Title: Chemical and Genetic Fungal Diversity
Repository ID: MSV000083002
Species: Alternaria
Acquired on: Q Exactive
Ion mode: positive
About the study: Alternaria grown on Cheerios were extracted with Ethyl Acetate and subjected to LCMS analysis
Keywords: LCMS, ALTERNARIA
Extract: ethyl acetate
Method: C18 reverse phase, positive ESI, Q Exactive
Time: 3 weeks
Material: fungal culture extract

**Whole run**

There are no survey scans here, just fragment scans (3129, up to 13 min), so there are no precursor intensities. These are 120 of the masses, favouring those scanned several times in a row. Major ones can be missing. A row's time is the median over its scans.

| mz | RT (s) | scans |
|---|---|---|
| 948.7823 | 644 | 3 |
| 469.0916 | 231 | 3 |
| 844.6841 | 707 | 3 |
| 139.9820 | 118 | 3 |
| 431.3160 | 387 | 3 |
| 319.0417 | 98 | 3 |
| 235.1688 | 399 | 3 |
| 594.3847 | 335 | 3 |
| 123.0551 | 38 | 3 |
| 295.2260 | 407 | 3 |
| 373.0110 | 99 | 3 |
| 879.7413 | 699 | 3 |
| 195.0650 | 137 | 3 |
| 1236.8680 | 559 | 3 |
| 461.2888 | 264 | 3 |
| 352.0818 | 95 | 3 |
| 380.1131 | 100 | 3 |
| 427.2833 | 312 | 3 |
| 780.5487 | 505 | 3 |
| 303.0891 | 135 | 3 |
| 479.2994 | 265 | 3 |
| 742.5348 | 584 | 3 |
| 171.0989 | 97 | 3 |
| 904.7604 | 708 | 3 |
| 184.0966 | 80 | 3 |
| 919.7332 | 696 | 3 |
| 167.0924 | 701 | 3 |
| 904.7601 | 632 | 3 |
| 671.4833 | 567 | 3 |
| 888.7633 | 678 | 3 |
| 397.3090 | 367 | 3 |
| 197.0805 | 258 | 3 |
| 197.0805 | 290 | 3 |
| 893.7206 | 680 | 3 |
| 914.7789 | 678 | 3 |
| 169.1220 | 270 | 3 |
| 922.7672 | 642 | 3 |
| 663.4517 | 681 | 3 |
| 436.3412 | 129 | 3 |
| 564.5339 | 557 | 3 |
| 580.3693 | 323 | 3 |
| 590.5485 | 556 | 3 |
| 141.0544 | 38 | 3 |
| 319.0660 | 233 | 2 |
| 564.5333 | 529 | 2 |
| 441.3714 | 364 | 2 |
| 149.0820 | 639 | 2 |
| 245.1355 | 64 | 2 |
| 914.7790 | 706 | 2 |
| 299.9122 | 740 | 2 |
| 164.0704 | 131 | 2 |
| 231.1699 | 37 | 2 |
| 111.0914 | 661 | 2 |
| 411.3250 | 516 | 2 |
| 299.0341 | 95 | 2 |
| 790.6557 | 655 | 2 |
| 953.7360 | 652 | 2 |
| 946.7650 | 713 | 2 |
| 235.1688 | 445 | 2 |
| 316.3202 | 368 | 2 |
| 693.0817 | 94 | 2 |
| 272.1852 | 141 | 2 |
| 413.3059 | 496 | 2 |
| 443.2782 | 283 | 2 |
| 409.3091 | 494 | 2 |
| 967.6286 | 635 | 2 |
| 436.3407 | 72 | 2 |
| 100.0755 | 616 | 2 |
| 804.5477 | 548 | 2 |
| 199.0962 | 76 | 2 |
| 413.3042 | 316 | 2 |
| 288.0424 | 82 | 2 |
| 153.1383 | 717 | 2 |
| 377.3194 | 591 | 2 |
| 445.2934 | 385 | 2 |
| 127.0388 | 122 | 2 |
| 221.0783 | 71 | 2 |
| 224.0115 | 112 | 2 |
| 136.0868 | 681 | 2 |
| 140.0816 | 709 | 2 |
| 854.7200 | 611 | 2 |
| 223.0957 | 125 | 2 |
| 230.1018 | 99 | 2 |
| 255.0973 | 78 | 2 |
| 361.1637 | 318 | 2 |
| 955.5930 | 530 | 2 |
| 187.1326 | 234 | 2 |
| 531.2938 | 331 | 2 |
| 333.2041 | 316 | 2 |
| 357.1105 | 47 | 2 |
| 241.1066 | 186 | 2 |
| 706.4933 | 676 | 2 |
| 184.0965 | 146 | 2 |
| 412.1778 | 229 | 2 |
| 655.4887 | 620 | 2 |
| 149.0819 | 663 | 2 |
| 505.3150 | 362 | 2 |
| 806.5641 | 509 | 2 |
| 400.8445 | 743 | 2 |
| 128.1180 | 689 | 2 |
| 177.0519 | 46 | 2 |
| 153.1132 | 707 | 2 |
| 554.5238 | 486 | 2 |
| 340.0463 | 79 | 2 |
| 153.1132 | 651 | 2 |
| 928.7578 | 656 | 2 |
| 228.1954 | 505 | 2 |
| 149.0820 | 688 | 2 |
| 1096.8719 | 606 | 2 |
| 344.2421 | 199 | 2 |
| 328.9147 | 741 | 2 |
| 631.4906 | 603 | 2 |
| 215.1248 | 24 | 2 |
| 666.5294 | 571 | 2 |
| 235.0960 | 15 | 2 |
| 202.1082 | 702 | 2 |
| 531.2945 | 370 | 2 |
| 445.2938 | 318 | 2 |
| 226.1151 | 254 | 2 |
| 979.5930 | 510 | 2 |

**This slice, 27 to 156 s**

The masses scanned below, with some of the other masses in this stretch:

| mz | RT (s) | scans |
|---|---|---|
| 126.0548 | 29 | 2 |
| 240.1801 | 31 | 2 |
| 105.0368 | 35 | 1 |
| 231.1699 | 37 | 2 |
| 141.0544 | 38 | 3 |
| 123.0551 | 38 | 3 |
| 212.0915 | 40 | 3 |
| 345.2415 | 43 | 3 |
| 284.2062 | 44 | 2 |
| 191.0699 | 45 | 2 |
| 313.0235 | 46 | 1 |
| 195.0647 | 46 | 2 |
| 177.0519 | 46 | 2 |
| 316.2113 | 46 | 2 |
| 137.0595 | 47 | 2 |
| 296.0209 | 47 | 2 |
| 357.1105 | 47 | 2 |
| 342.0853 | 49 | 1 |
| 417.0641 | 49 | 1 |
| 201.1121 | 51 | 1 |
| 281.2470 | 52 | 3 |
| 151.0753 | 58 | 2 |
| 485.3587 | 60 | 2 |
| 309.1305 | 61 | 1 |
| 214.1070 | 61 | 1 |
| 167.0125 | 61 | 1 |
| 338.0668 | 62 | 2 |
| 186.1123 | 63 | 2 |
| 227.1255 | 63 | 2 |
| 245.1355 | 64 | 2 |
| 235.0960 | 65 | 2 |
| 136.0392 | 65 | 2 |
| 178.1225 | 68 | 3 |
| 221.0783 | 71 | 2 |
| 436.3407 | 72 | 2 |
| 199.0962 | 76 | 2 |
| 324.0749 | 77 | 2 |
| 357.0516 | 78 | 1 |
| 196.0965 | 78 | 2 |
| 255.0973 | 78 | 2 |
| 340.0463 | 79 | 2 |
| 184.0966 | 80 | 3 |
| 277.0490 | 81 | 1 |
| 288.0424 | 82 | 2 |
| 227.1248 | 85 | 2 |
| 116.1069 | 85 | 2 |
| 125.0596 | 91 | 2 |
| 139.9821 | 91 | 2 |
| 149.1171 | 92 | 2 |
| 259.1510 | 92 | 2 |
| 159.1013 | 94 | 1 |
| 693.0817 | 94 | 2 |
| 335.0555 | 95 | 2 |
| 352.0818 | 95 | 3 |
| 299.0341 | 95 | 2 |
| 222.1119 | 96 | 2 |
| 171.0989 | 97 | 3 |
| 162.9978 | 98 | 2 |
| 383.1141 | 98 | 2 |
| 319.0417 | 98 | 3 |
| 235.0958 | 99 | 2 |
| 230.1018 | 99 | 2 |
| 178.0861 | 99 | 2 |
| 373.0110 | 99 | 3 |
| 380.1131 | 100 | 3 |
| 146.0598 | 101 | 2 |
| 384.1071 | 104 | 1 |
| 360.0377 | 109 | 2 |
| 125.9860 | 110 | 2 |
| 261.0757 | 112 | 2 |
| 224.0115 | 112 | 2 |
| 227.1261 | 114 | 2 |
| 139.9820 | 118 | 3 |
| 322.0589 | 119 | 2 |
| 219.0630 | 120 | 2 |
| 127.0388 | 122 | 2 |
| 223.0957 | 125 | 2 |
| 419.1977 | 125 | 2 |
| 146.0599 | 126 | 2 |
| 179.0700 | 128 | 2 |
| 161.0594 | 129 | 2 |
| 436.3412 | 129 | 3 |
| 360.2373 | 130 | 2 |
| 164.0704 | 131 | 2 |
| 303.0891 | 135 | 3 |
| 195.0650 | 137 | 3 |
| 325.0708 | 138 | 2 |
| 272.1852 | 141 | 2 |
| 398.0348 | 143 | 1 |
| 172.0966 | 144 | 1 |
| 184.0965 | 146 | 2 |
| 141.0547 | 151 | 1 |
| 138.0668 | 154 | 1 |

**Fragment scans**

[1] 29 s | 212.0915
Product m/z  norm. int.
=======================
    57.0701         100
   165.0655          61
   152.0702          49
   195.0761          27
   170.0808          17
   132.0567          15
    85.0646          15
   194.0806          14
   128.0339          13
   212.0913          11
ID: The ion is C10H14NO4+. Estimated probability 0.99.
Annotated peaks:
  212.0913 C10H14NO4+ (precursor)
  194.0806 C10H12NO3+ (H2O lost)
  170.0808 C8H12NO3+ (C2H2O lost)
  152.0702 C8H10NO2+ (C2H4O2 lost)
  132.0567 C9H8O+•
  128.0339 C5H6NO3+ (C5H8O lost)
  85.0646 C5H9O+
  57.0701 C4H9+

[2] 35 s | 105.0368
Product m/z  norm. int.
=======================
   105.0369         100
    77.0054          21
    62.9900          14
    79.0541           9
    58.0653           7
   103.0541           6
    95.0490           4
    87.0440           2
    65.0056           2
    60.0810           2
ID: Likely formula C4H8OS ([M+H]+, ion C4H9OS+). Estimated probability 0.96.
Annotated peaks:
  105.0369 C4H9OS+ (precursor)
  77.0054 C2H5OS+ (C2H4 lost)
  65.0056 CH5OS+ (C3H4 lost)
  62.9900 CH3OS+ (C3H6 lost)
Chance of each structure for C4H8OS [M+H]+:
  tetrahydrothiophene 1-oxide, O=S1CCCC1 (26%)
  something else (74%)

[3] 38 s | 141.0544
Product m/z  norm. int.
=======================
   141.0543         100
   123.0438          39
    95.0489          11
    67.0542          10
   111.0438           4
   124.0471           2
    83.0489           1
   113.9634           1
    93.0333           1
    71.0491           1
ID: The ion is C7H9O3+. Estimated probability 1.00.
Annotated peaks:
  141.0543 C7H9O3+ (precursor)
  123.0438 C7H7O2+ (H2O lost)
  111.0438 C6H7O2+ (CH2O lost)
  95.0489 C6H7O+ (CH2O2 lost)
  67.0542 C5H7+ (C2H2O3 lost)

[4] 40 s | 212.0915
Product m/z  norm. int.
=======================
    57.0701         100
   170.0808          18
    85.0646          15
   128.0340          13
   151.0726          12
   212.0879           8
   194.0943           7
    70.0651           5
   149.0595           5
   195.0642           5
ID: The ion is C10H14NO4+. Estimated probability 1.00.
Annotated peaks:
  195.0642 C10H11O4+ (NH3 lost)
  170.0808 C8H12NO3+ (C2H2O lost)
  149.0595 C9H9O2+ (CH5NO2 lost)
  128.0340 C5H6NO3+ (C5H8O lost)
  85.0646 C5H9O+
  70.0651 C4H8N+
  57.0701 C4H9+

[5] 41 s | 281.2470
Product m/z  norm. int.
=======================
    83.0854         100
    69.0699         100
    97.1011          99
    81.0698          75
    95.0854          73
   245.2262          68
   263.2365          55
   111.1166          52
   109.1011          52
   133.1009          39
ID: The ion is C18H33O2+. Estimated probability 1.00. Class: Fatty Acyls.
Annotated peaks:
  263.2365 C18H31O+ (H2O lost)
  245.2262 C18H29+ (2 H2O lost)
  133.1009 C10H13+
  111.1166 C8H15+
  109.1011 C8H13+
  97.1011 C7H13+
  95.0854 C7H11+
  83.0854 C6H11+
  81.0698 C6H9+
  69.0699 C5H9+

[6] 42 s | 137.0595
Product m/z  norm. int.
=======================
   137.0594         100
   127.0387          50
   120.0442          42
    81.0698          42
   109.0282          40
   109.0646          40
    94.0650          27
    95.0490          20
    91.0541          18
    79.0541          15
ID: The ion is C8H9O2+. Estimated probability 1.00.
Annotated peaks:
  137.0594 C8H9O2+ (precursor)
  109.0646 C7H9O+ (CO lost)
  109.0282 C6H5O2+ (C2H4 lost)
  95.0490 C6H7O+ (C2H2O lost)
  91.0541 C7H7+ (CH2O2 lost)
  81.0698 C6H9+ (C2O2 lost)
  79.0541 C6H7+ (C2H2O2 lost)

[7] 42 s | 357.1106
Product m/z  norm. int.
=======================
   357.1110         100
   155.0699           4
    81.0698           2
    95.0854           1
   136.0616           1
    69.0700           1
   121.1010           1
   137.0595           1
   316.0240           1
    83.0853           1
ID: Low-mass fragments fit 155.0699 C8H11O3+, 137.0595 C8H9O2+, 136.0616 C5H6N5+, 95.0854 C7H11+, 83.0853 C6H11+, 81.0698 C6H9+, 69.0700 C5H9+. Commonly read as 136.0616 (protonated adenine), though other structures fit. Ranked ion formulas (unconfirmed): C23H17O4+, score 0.27. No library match.

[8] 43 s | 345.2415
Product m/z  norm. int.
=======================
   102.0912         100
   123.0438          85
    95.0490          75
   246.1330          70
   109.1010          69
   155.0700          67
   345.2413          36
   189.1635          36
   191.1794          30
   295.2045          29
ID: The ion is C22H33O3+. Estimated probability 0.98. Class: Prenol lipids.
Annotated peaks:
  345.2413 C22H33O3+ (precursor)
  295.2045 C21H27O+
  191.1794 C14H23+
  189.1635 C14H21+
  155.0700 C8H11O3+
  123.0438 C7H7O2+
  109.1010 C8H13+
  95.0490 C6H7O+

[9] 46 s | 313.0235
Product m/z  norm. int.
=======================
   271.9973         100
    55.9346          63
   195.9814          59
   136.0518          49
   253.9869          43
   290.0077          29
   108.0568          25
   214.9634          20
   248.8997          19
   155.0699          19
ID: Likely iron adduct ion: FeC11H15NO6+. Estimated probability 0.74.

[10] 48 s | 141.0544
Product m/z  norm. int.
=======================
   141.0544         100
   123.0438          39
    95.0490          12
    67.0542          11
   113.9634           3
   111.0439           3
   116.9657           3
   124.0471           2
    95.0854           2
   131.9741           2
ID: The ion is C7H9O3+. Estimated probability 1.00.
Annotated peaks:
  141.0544 C7H9O3+ (precursor)
  123.0438 C7H7O2+ (H2O lost)
  111.0439 C6H7O2+ (CH2O lost)
  95.0490 C6H7O+ (CH2O2 lost)
  67.0542 C5H7+ (C2H2O3 lost)

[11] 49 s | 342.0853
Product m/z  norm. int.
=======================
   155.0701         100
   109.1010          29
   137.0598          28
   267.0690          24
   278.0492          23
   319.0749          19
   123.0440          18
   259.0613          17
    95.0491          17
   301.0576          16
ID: Low-mass fragments fit 155.0701 C8H11O3+, 137.0598 C8H9O2+, 123.0440 C7H7O2+, 109.1010 C8H13+, 95.0491 C6H7O+. Formula: undetermined. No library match.

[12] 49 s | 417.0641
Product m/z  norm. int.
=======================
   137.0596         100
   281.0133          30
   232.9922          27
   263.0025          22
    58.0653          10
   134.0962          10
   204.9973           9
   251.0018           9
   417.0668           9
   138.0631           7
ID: Low-mass fragments fit 137.0596 C8H9O2+, 134.0962 C9H12N+, 58.0653 C3H8N+. Ranked ion formulas (unconfirmed): C10H18N4O12P+, score 0.08. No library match.

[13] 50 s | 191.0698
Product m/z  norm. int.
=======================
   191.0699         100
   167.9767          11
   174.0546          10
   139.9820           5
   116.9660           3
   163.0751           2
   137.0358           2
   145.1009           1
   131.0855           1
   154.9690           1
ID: Best ion formula, uncertain: C11H11O3+. This scan alone may not settle the call.

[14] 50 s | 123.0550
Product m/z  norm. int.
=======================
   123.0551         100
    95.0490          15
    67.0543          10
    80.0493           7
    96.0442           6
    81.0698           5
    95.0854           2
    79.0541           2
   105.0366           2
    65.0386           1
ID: The ion is C6H7N2O+.

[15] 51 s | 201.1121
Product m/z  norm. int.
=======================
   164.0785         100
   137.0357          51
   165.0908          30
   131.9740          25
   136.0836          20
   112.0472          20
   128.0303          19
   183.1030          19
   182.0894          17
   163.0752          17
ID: Best ion formula, uncertain: C10H17O4+.

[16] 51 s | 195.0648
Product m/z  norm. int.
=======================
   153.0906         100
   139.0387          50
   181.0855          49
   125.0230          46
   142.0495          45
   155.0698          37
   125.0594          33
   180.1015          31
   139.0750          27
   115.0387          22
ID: Likely formula C10H10O4 ([M+H]+, ion C10H11O4+). Estimated probability 0.79.
Annotated peaks:
  139.0750 C8H11O2+ (C2O2 lost)
  139.0387 C7H7O3+ (C3H4O lost)
  125.0594 C7H9O2+ (C3H2O2 lost)
  125.0230 C6H5O3+ (C4H6O lost)
  115.0387 C5H7O3+ (C5H4O lost)

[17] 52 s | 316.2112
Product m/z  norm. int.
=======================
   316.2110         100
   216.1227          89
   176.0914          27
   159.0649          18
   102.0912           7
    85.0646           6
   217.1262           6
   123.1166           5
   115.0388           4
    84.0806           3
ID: [M+H]+ of C16H29NO5; best candidate, uncertain: COC(=O)CCC(=O)OCCN1C(C)(C)CC(O)CC1(C)C. Estimated probability 0.66.
Annotated peaks:
  316.2110 C16H30NO5+ (precursor)
  216.1227 C10H18NO4+
  176.0914 C7H14NO4+
  159.0649 C7H11O4+
  123.1166 C9H15+
  115.0388 C5H7O3+
  102.0912 C5H12NO+
  85.0646 C5H9O+
Chance of each structure for C16H29NO5 [M+H]+:
  COC(=O)CCC(=O)OCCN1C(C)(C)CC(O)CC1(C)C (66%)
  C=C(CC(=O)OC)OOCCN1C(C)(C)CC(O)CC1(C)C (6%)
  COC(=O)CCC(=O)OCCN1C(C)(C)CCC(O)C1(C)C (3%)
  something else (25%)

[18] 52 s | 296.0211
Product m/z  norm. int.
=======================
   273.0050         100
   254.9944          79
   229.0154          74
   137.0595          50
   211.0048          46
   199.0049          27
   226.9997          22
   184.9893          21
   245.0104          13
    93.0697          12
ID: Likely iron adduct ion: FeC11H14NO5+. Estimated probability 0.66.

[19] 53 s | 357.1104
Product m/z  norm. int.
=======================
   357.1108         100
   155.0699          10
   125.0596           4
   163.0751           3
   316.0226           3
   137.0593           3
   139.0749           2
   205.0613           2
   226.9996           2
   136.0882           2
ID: Low-mass fragments fit 155.0699 C8H11O3+, 125.0596 C7H9O2+. Formula: undetermined. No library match.

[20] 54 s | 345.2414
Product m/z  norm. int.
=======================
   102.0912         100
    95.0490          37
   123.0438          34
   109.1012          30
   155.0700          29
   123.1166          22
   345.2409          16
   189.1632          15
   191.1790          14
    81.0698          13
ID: The ion is C22H33O3+. Estimated probability 0.98.
Annotated peaks:
  345.2409 C22H33O3+ (precursor)
  191.1790 C14H23+
  189.1632 C14H21+
  155.0700 C8H11O3+
  123.1166 C9H15+
  123.0438 C7H7O2+
  109.1012 C8H13+
  95.0490 C6H7O+
  81.0698 C6H9+

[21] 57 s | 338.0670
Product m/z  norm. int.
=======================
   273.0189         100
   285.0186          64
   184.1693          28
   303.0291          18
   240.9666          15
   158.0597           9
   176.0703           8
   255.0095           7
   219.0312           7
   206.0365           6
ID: Likely formula C12H14Cl2N2O4 ([M+NH4]+, ion C12H18Cl2N3O4+). Estimated probability 0.86. Class: Benzene and substituted derivatives.
Annotated peaks:
  303.0291 C12H13Cl2N2O3+ (H2O + NH3 lost)
  285.0186 C12H11Cl2N2O2+ (2 H2O + NH3 lost)
  273.0189 C11H11Cl2N2O2+
  219.0312 C11H8ClN2O+
  206.0365 C11H9ClNO+
  176.0703 C10H10NO2+
  158.0597 C10H8NO+
Chance of each structure for C12H14Cl2N2O4 [M+NH4]+:
  NC(=O)c1ccc(C(O)C(CO)NC(=O)C(Cl)Cl)cc1 (18%)
  O=CNc1ccc(C(O)C(CO)NC(=O)C(Cl)Cl)cc1 (in silico) (12%)
  something else (70%)

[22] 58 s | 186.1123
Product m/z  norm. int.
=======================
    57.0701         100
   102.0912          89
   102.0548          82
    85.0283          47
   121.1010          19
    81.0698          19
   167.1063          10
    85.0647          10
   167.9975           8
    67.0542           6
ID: Likely formula C9H15NO3 ([M+H]+, ion C9H16NO3+). Estimated probability 0.82.
Annotated peaks:
  102.0912 C5H12NO+ (C4H4O2 lost)
  102.0548 C4H8NO2+ (C5H8O lost)
  85.0647 C5H9O+
  85.0283 C4H5O2+
  81.0698 C6H9+
  67.0542 C5H7+
  57.0701 C4H9+
Chance of each structure for C9H15NO3 [M+H]+:
  CC(=O)CC(=O)NC(=O)CC(C)C (in silico) (7%)
  2-methyl-N-(3-oxobutanoyl)butanamide, CCC(C)C(=O)NC(=O)CC(C)=O (6%)
  N-(3-oxobutanoyl)pentanamide, CCCCC(=O)NC(=O)CC(C)=O (4%)
  something else (83%)

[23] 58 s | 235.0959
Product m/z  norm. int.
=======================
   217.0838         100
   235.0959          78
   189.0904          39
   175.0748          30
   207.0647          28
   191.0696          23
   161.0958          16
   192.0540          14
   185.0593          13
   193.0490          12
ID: Likely formula C13H14O4 ([M+H]+, ion C13H15O4+). Estimated probability 0.80.
Annotated peaks:
  235.0959 C13H15O4+ (precursor)
  207.0647 C11H11O4+ (C2H4 lost)
  193.0490 C10H9O4+ (C3H6 lost)
  191.0696 C11H11O3+ (C2H4O lost)
  189.0904 C12H13O2+ (CH2O2 lost)
  185.0593 C12H9O2+
  175.0748 C11H11O2+ (C2H4O2 lost)
  161.0958 C11H13O+ (C2H2O3 lost)

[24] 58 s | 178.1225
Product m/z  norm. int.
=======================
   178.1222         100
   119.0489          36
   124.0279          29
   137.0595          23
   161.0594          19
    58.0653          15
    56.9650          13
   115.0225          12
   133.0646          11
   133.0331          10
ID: The ion is C11H16NO+.

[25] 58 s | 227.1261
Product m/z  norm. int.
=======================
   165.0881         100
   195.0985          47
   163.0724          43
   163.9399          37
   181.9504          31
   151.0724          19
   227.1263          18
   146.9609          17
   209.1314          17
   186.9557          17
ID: Formula: undetermined. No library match.

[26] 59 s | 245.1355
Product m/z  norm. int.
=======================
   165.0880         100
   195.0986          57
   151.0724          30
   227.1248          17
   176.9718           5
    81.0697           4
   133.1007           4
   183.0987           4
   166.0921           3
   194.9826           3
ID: Best ion formula, uncertain: C8H17N6O3+. Estimated probability 0.70.
Annotated peaks:
  227.1248 C8H15N6O2+ (H2O lost)
  195.0986 C7H11N6O+
  165.0880 C6H9N6+

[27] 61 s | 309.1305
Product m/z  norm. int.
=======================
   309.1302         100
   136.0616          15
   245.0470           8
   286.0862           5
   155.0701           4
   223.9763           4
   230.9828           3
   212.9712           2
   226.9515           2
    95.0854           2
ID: Best ion formula, uncertain: C14H22NaO6+. Another ion of the same compound would help confirm this.

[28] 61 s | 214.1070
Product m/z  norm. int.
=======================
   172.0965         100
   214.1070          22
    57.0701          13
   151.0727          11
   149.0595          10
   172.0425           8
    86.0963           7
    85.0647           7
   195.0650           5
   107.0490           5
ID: Likely formula C10H15NO4 ([M+H]+, ion C10H16NO4+). Estimated probability 0.75.
Annotated peaks:
  214.1070 C10H16NO4+ (precursor)
  172.0965 C8H14NO3+ (C2H2O lost)
  149.0595 C9H9O2+
  107.0490 C7H7O+
  86.0963 C5H12N+
  85.0647 C5H9O+
  57.0701 C4H9+

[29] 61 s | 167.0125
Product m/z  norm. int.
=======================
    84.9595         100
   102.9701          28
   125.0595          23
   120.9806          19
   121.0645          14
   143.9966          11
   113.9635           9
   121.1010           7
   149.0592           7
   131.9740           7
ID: Likely calcium adduct ion: CaC5H7N2O2+. This scan alone may not settle the call. Estimated probability 0.87.

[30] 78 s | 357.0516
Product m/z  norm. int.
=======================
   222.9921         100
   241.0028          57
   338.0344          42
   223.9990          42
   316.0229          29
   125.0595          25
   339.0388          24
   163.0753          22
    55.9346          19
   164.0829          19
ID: Low-mass fragments fit 125.0595 C7H9O2+. Formula: undetermined. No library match.

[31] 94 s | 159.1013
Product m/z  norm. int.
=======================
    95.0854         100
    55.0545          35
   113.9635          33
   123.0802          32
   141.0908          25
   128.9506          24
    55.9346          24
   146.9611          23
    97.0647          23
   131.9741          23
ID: Likely formula C8H14O3 ([M+H]+, ion C8H15O3+). Estimated probability 0.98.
Annotated peaks:
  141.0908 C8H13O2+ (H2O lost)
  123.0802 C8H11O+ (2 H2O lost)
  97.0647 C6H9O+ (C2H6O2 lost)
  95.0854 C7H11+ (CH2O2 + H2O lost)
  55.0545 C4H7+

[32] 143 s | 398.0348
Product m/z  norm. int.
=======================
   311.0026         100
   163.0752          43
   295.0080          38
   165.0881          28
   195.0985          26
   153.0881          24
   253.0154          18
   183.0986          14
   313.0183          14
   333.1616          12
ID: Formula: undetermined. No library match.

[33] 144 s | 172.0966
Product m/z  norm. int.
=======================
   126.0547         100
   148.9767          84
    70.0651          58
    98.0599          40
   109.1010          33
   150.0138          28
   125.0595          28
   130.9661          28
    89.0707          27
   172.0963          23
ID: Likely formula C8H13NO3 ([M+H]+, ion C8H14NO3+). Estimated probability 0.78.
Annotated peaks:
  172.0963 C8H14NO3+ (precursor)
  126.0547 C6H8NO2+ (C2H6O lost)
  125.0595 C7H9O2+ (CH5NO lost)
  98.0599 C5H8NO+ (C3H6O2 lost)
  70.0651 C4H8N+

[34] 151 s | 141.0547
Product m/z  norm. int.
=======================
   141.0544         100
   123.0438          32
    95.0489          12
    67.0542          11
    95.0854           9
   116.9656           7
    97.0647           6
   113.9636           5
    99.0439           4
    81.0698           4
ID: Likely formula C7H8O3 ([M+H]+, ion C7H9O3+). Estimated probability 0.79.
Annotated peaks:
  141.0544 C7H9O3+ (precursor)
  123.0438 C7H7O2+ (H2O lost)
  99.0439 C5H7O2+ (C2H2O lost)
  97.0647 C6H9O+ (CO2 lost)
  95.0489 C6H7O+ (CH2O2 lost)
  67.0542 C5H7+ (C2H2O3 lost)

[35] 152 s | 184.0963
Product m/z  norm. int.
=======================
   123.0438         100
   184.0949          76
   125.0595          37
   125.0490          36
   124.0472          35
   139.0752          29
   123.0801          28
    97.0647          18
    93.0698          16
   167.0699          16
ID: Precursor loses NH3 to 167.0699, CH3NO to 139.0752. Low-mass fragments fit 139.0752 C8H11O2+, 125.0595 C7H9O2+, 123.0801 C8H11O+, 123.0438 C7H7O2+, 97.0647 C6H9O+, 93.0698 C7H9+. Formula: undetermined. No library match.

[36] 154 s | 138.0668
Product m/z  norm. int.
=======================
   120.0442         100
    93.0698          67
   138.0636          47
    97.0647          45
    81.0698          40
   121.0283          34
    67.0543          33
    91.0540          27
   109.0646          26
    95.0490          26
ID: Low-mass fragments fit 109.0646 C7H9O+, 97.0647 C6H9O+, 95.0490 C6H7O+, 93.0698 C7H9+, 91.0540 C7H7+, 81.0698 C6H9+, 67.0543 C5H7+. Commonly read as 91.0540 (benzyl or tropylium), though other structures fit. Formula: undetermined. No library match.

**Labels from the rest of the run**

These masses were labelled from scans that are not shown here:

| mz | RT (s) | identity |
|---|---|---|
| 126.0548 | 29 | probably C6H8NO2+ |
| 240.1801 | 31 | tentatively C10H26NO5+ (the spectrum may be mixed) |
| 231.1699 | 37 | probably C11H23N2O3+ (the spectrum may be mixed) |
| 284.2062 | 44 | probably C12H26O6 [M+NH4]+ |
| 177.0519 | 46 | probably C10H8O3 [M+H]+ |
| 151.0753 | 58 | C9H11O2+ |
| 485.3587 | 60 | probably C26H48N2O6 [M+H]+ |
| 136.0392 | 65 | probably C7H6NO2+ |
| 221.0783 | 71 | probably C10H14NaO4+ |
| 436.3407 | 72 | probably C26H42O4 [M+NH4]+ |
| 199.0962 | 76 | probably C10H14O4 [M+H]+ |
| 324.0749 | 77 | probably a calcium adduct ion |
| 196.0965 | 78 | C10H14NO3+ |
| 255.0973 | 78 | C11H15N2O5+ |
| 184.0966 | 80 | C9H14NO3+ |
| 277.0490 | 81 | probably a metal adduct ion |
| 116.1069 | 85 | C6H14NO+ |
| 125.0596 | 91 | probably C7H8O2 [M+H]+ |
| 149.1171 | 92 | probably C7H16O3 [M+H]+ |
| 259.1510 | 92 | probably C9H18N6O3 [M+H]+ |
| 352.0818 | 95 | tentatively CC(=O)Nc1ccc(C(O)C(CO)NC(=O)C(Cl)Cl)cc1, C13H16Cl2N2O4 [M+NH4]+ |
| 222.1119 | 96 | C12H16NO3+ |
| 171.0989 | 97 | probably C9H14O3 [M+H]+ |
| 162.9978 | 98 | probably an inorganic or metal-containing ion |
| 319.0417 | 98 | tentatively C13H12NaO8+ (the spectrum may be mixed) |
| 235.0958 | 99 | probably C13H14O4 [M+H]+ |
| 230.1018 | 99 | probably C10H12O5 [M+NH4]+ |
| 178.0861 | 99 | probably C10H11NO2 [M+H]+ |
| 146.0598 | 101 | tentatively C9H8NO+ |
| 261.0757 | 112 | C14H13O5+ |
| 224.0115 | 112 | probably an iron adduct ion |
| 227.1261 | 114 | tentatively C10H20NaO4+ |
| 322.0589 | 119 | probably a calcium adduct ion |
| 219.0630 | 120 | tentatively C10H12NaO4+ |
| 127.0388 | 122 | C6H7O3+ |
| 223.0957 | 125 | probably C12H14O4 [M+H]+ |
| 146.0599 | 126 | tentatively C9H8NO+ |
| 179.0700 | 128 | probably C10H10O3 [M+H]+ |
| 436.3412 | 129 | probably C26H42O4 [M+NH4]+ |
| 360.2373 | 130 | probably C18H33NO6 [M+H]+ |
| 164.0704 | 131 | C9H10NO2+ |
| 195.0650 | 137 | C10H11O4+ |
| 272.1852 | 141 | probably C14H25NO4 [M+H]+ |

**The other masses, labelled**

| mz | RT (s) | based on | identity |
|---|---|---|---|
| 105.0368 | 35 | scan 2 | probably C4H8OS [M+H]+ |
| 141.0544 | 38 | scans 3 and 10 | C7H9O3+ |
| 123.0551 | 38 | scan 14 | probably C6H7N2O+ |
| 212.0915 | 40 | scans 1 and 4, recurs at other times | C10H14NO4+ (perhaps background, or a peak's tail) |
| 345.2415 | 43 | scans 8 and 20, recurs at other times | C22H33O3+ (perhaps background, or a peak's tail) |
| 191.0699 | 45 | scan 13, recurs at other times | tentatively C11H11O3+ (perhaps background, or a peak's tail) |
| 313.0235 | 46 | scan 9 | probably an iron adduct ion |
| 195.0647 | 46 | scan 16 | probably C10H10O4 [M+H]+ |
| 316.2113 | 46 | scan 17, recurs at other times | tentatively COC(=O)CCC(=O)OCCN1C(C)(C)CC(O)CC1(C)C, C16H29NO5 [M+H]+, usually a lab contaminant (perhaps background, or a peak's tail) |
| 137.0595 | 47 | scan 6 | C8H9O2+ |
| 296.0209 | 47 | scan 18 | probably an iron adduct ion |
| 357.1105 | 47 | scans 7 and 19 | unlabelled |
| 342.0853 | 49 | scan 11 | unlabelled |
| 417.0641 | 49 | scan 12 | unlabelled |
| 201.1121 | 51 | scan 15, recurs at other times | tentatively C10H17O4+ (perhaps background, or a peak's tail) |
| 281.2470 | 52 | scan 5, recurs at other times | C18H33O2+ (perhaps background, or a peak's tail) |
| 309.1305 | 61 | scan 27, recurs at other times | tentatively C14H22NaO6+ (perhaps background, or a peak's tail) |
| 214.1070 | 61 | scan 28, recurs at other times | probably C10H15NO4 [M+H]+ (perhaps background, or a peak's tail) |
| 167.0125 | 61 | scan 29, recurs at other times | probably a calcium adduct ion (perhaps background, or a peak's tail) |
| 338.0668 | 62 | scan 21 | probably C12H14Cl2N2O4 [M+NH4]+ |
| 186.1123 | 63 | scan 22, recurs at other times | probably C9H15NO3 [M+H]+ (perhaps background, or a peak's tail) |
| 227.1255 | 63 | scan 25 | unlabelled |
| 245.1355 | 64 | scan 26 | tentatively C8H17N6O3+ |
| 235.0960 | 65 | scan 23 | probably C13H14O4 [M+H]+ |
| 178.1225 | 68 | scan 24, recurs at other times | probably C11H16NO+ (perhaps background, or a peak's tail) |
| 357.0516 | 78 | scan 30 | unlabelled |
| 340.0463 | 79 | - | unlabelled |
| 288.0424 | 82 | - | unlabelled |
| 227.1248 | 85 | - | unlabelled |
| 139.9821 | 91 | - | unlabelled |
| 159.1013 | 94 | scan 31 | probably C8H14O3 [M+H]+ |
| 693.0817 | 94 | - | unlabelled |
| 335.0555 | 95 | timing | probably [M+H]+ of the molecule that gives 352.0818 (tentatively CC(=O)Nc1ccc(C(O)C(CO)NC(=O)C(Cl)Cl)cc1) |
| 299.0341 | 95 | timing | probably [M+H-2H2O]+ of the molecule that gives 352.0818 (tentatively CC(=O)Nc1ccc(C(O)C(CO)NC(=O)C(Cl)Cl)cc1) |
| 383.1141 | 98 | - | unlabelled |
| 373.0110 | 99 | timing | probably [M+K]+ of the molecule that gives 352.0818 (tentatively CC(=O)Nc1ccc(C(O)C(CO)NC(=O)C(Cl)Cl)cc1) |
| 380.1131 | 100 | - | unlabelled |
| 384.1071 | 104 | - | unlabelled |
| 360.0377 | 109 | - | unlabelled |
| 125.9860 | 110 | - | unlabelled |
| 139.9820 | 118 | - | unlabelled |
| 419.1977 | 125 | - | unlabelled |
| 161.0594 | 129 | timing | probably [M+H-H2O]+ of the molecule that gives 179.0700 (C10H10O3) |
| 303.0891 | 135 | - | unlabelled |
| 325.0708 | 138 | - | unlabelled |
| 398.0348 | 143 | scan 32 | unlabelled |
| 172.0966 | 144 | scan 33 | probably C8H13NO3 [M+H]+ |
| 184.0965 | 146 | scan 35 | unlabelled |
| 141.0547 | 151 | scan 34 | probably C7H8O3 [M+H]+ |
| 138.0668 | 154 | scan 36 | unlabelled |

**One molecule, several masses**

- At 95 s, 4 masses probably come from one molecule, tentatively CC(=O)Nc1ccc(C(O)C(CO)NC(=O)C(Cl)Cl)cc1 (C13H16Cl2N2O4): 352.0818 [M+NH4]+, 335.0555 [M+H]+, 373.0110 [M+K]+ and 299.0341 [M+H-2H2O]+.
- At 128 s, 2 masses probably come from one molecule, C10H10O3: 179.0700 [M+H]+ and 161.0594 [M+H-H2O]+.